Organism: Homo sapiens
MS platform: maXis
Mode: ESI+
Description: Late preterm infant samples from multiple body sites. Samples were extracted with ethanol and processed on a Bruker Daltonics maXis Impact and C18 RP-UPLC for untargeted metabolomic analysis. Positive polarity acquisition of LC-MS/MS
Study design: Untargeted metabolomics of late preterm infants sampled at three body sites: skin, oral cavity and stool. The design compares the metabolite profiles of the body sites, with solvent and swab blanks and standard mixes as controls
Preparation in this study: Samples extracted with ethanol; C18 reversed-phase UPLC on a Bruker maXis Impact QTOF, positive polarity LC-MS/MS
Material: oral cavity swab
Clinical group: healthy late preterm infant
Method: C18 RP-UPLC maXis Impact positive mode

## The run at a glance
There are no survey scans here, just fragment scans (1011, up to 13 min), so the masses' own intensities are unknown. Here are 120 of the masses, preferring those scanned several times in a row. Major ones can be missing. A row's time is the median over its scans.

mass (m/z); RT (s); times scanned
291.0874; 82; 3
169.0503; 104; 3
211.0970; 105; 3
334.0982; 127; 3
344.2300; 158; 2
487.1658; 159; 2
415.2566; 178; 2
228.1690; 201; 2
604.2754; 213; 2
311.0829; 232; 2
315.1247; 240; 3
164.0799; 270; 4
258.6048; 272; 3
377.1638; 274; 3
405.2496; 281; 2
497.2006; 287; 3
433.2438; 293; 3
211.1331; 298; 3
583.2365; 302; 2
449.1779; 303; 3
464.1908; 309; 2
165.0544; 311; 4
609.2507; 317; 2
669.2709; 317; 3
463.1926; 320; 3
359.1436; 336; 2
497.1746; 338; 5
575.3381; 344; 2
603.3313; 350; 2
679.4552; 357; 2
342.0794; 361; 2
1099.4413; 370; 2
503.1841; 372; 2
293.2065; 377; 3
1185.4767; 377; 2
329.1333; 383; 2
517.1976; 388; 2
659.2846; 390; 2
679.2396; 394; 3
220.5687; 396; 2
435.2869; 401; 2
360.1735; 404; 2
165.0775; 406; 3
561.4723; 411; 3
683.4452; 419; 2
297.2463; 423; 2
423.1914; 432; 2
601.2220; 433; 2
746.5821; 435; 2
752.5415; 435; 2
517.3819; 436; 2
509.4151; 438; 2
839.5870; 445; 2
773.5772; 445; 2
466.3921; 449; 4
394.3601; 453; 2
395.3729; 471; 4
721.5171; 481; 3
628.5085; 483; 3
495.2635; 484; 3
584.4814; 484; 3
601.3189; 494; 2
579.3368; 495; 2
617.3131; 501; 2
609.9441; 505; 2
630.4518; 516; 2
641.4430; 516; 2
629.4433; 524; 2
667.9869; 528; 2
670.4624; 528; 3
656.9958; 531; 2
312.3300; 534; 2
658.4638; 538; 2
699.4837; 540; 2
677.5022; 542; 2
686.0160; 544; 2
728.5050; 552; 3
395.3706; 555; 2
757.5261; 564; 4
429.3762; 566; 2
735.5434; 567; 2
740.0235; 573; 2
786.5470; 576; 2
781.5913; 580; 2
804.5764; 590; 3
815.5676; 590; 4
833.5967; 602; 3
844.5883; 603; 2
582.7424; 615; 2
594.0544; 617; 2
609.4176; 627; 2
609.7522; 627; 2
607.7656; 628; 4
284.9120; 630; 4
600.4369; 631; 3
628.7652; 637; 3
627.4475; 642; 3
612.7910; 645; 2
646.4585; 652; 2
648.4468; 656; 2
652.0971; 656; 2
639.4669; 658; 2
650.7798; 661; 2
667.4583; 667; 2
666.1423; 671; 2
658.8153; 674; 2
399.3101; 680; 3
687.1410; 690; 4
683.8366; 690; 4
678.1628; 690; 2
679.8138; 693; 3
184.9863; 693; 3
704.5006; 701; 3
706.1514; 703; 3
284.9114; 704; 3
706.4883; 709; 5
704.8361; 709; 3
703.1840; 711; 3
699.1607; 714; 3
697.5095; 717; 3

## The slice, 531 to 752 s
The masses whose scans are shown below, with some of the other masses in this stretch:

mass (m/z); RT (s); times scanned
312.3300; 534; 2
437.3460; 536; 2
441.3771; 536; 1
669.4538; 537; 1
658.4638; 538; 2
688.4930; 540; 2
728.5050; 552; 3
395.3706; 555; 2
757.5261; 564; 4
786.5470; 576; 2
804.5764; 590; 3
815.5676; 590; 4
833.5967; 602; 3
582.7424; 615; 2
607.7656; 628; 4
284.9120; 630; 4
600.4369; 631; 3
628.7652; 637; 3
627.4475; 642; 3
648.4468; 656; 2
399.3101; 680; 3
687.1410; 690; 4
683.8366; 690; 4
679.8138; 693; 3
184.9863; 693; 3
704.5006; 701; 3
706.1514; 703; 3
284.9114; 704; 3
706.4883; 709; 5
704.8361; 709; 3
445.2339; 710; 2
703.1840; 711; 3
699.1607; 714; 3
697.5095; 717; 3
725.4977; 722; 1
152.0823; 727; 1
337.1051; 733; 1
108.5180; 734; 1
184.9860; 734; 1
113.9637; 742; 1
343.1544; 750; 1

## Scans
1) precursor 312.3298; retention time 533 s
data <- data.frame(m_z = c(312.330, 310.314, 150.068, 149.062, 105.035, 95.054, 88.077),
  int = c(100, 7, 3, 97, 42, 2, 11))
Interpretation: Ion formula C20H42NO+; adduct and structure open. This scan alone may not settle the call.

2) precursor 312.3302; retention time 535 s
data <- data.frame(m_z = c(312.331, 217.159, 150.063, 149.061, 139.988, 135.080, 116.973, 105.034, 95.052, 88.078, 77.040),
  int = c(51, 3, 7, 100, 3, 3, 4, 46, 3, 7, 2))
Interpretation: Ion formula C20H42NO+; adduct and structure open. This scan alone may not settle the call.

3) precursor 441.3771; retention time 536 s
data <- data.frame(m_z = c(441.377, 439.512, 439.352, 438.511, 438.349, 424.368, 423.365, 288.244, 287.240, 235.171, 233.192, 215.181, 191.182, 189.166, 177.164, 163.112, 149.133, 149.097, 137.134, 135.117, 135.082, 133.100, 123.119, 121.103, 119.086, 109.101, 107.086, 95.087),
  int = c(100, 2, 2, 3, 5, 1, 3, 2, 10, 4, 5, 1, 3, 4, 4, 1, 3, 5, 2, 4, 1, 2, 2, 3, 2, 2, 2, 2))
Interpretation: Tentative composition C30H49O2+. This scan alone may not settle the call. (p = 0.84).
Peak formulas, by exact mass: 95.087 C7H11+ | 107.086 C8H11+ | 109.101 C8H13+ | 119.086 C9H11+ | 121.103 C9H13+ | 123.119 C9H15+ | 133.100 C10H13+ | 135.082 C9H11O+ | 135.117 C10H15+ | 137.134 C10H17+ | 149.097 C10H13O+ | 149.133 C11H17+ | 163.112 C11H15O+ | 177.164 C13H21+ | 189.166 C14H21+ | 191.182 C14H23+ | 215.181 C16H23+ | 233.192 C16H25O+ | 235.171 C15H23O2+ | 287.240 C20H31O+ | 423.365 C30H47O+ loss of H2O | 441.377 C30H49O2+ (precursor)
Chance of each structure for C30H48O2 [M+H]+: 11-oxo-alpha-amyrin, CC1CCC2(C)CCC3(C)C(=CC(=O)C4C5(C)CCC(O)C(C)(C)C5CCC43C)C2C1C (0.11) | 11-oxo-beta-amyrin, CC1(C)CCC2(C)CCC3(C)C(=CC(=O)C4C5(C)CCC(O)C(C)(C)C5CCC43C)C2C1 (0.09) | none of these (0.80)

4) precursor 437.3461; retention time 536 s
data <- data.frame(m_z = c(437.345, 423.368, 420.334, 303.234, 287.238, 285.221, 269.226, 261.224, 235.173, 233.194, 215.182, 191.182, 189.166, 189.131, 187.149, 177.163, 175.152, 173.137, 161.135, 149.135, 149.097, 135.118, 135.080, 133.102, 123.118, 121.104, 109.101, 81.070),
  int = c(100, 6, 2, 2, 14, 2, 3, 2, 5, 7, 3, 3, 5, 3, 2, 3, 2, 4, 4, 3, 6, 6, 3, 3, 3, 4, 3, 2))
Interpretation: Ion formula C30H45O2+; adduct and structure open. This scan alone may not settle the call. (p = 0.96).
Peak formulas, by exact mass: 81.070 C6H9+ | 109.101 C8H13+ | 123.118 C9H15+ | 133.102 C10H13+ | 135.080 C9H11O+ | 135.118 C10H15+ | 149.097 C10H13O+ | 161.135 C12H17+ | 177.163 C13H21+ | 187.149 C14H19+ | 189.166 C14H21+ | 191.182 C14H23+ | 215.182 C16H23+ | 233.194 C16H25O+ | 235.173 C15H23O2+ | 261.224 C18H29O+ | 269.226 C20H29+ | 285.221 C20H29O+ | 287.238 C20H31O+ | 303.234 C20H31O2+ | 437.345 C30H45O2+ (precursor)
Chance of each structure for C30H44O2 [M+H]+: CC1CCC2(C)CCC3(C)C(=CC(=O)C4C5(C)C=CC(=O)C(C)(C)C5CCC43C)C2C1C (in silico) (0.10) | CC1(C)CCC2(C)CCC3(C)C(=CC(=O)C4C5(C)C=CC(=O)C(C)(C)C5CCC43C)C2C1 (in silico) (0.09) | none of these (0.81)

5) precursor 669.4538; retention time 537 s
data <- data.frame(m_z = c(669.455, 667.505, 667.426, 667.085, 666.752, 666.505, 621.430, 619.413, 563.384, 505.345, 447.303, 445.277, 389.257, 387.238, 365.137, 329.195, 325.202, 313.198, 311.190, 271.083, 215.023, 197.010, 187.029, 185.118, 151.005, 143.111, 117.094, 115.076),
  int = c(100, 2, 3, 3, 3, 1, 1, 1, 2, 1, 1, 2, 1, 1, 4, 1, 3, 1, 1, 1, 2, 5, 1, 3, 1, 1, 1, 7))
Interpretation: Tentative composition C35H67NaO8P+. Another ion of the same compound would help confirm this. (p = 0.58).
Peak formulas, by exact mass: 115.076 C6H11O2+ | 185.118 C10H17O3+ | 505.345 C28H51NaO4P+ | 669.455 C35H67NaO8P+ (precursor)

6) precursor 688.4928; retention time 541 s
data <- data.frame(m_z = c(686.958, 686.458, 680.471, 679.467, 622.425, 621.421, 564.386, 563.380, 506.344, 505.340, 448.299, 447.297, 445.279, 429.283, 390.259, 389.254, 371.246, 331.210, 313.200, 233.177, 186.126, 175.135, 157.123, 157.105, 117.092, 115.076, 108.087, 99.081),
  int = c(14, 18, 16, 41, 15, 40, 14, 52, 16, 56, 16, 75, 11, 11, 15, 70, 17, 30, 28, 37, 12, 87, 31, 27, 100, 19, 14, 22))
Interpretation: Tentative composition C37H70NO10+.
Peak formulas, by exact mass: 99.081 C6H11O+ | 115.076 C6H11O2+ | 117.092 C6H13O2+ | 157.123 C9H17O2+ | 175.135 C9H19O3+ | 233.177 C12H25O4+ | 371.246 C20H35O6+ | 389.254 C20H37O7+ | 429.283 C23H41O7+ | 445.279 C23H41O8+ | 447.297 C23H43O8+ | 505.340 C26H49O9+ | 563.380 C29H55O10+

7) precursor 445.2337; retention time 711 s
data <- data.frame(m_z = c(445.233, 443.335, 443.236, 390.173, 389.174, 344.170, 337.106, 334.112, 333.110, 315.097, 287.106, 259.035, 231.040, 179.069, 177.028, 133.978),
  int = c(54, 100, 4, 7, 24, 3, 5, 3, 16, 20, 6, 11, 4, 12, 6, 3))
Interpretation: Tentative composition C20H39NaO7P+.

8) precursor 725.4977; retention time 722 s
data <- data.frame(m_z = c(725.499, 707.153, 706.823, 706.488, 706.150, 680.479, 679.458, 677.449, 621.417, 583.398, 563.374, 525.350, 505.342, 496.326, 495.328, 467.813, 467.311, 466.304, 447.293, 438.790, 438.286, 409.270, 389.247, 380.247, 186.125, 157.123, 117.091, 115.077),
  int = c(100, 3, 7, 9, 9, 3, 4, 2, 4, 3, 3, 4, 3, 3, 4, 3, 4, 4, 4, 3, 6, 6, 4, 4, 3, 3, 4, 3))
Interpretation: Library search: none. Formula: undetermined. Precursor loses CH3NO to 680.479, C2H6O to 679.458.

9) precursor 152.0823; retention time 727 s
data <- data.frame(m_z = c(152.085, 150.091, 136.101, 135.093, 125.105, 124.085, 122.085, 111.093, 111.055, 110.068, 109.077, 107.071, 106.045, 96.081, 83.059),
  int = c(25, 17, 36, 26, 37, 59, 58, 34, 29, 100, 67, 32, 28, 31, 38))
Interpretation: Ion formula C7H10N3O+; adduct and structure open. This scan alone may not settle the call.

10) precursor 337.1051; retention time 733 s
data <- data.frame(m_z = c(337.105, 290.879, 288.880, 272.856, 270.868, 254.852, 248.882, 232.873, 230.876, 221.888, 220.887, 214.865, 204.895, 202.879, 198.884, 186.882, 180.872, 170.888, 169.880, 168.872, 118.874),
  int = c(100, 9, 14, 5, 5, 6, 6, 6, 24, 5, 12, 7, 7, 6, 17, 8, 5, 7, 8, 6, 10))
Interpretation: Tentative composition C18H18NaO5+. This scan alone may not settle the call.

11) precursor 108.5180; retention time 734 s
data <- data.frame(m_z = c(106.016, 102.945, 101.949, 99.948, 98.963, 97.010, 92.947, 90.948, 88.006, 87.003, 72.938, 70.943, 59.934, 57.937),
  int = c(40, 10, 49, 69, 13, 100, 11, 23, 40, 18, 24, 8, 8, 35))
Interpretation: Likely inorganic or metal-containing ion. This scan alone may not settle the call. (p = 0.78)

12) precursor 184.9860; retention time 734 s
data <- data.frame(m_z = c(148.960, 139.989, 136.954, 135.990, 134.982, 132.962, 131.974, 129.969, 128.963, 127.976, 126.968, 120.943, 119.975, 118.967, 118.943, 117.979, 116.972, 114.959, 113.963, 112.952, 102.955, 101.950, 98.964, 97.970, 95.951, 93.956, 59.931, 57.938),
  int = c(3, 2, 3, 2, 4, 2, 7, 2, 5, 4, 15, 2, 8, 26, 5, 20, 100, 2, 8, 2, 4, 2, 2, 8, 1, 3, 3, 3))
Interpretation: Likely inorganic or metal-containing ion. (p = 0.80)

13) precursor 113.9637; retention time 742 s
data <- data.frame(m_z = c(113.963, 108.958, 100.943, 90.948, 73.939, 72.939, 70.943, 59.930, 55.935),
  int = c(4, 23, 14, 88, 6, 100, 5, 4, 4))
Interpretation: Likely inorganic or metal-containing ion. (p = 0.80)

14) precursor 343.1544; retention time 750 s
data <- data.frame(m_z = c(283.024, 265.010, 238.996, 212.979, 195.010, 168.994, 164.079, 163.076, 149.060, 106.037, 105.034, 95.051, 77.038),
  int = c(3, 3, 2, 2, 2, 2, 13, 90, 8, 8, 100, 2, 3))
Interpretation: Tentatively Di(propylene glycol) dibenzoate, CC(COCC(C)OC(=O)c1ccccc1)OC(=O)c1ccccc1 (C20H22O5, [M+H]+). (p = 0.60). Likely class: Benzene and substituted derivatives.
Peak formulas, by exact mass: 105.034 C7H5O+ | 149.060 C9H9O2+ | 163.076 C10H11O2+
Chance of each structure for C20H22O5 [M+H]+: Di(propylene glycol) dibenzoate, CC(COCC(C)OC(=O)c1ccccc1)OC(=O)c1ccccc1 (0.60) | 2-(2-benzoyloxypropoxy)propyl benzoate, CC(COC(=O)c1ccccc1)OCC(C)OC(=O)c1ccccc1 (0.11) | 3-(3-benzoyloxypropoxy)propyl benzoate, O=C(OCCCOCCCOC(=O)c1ccccc1)c1ccccc1 (0.10) | 2-(1-benzoyloxypropan-2-yloxy)propyl benzoate, CC(COC(=O)c1ccccc1)OC(C)COC(=O)c1ccccc1 (0.09) | none of these (0.10)

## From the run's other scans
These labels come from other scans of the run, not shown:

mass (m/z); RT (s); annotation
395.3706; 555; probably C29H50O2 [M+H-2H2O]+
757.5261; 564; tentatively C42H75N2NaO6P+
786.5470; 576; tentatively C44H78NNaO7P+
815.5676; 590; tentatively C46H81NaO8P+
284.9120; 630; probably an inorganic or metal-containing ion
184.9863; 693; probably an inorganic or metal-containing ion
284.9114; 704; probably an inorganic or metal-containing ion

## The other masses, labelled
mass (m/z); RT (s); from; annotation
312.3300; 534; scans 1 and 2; probably C20H42NO+
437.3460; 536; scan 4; probably C30H45O2+
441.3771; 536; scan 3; tentatively C30H49O2+
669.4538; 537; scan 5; tentatively C35H67NaO8P+
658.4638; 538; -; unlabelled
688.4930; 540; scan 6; tentatively C37H70NO10+
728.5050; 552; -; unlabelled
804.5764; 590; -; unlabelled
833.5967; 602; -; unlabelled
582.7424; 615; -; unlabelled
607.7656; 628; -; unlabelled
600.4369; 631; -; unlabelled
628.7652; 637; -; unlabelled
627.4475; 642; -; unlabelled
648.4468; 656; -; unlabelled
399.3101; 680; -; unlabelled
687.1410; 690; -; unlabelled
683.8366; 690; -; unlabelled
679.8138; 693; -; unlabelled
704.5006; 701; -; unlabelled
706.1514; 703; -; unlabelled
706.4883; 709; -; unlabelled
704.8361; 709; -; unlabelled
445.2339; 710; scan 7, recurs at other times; tentatively C20H39NaO7P+ (perhaps background, or a peak's tail)
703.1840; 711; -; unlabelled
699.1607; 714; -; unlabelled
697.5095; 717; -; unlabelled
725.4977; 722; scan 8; unlabelled
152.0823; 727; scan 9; probably C7H10N3O+
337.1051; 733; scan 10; tentatively C18H18NaO5+
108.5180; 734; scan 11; probably an inorganic or metal-containing ion
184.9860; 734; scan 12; probably an inorganic or metal-containing ion
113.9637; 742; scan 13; probably an inorganic or metal-containing ion
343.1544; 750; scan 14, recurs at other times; tentatively Di(propylene glycol) dibenzoate, C20H22O5 [M+H]+, usually a lab contaminant (perhaps background, or a peak's tail)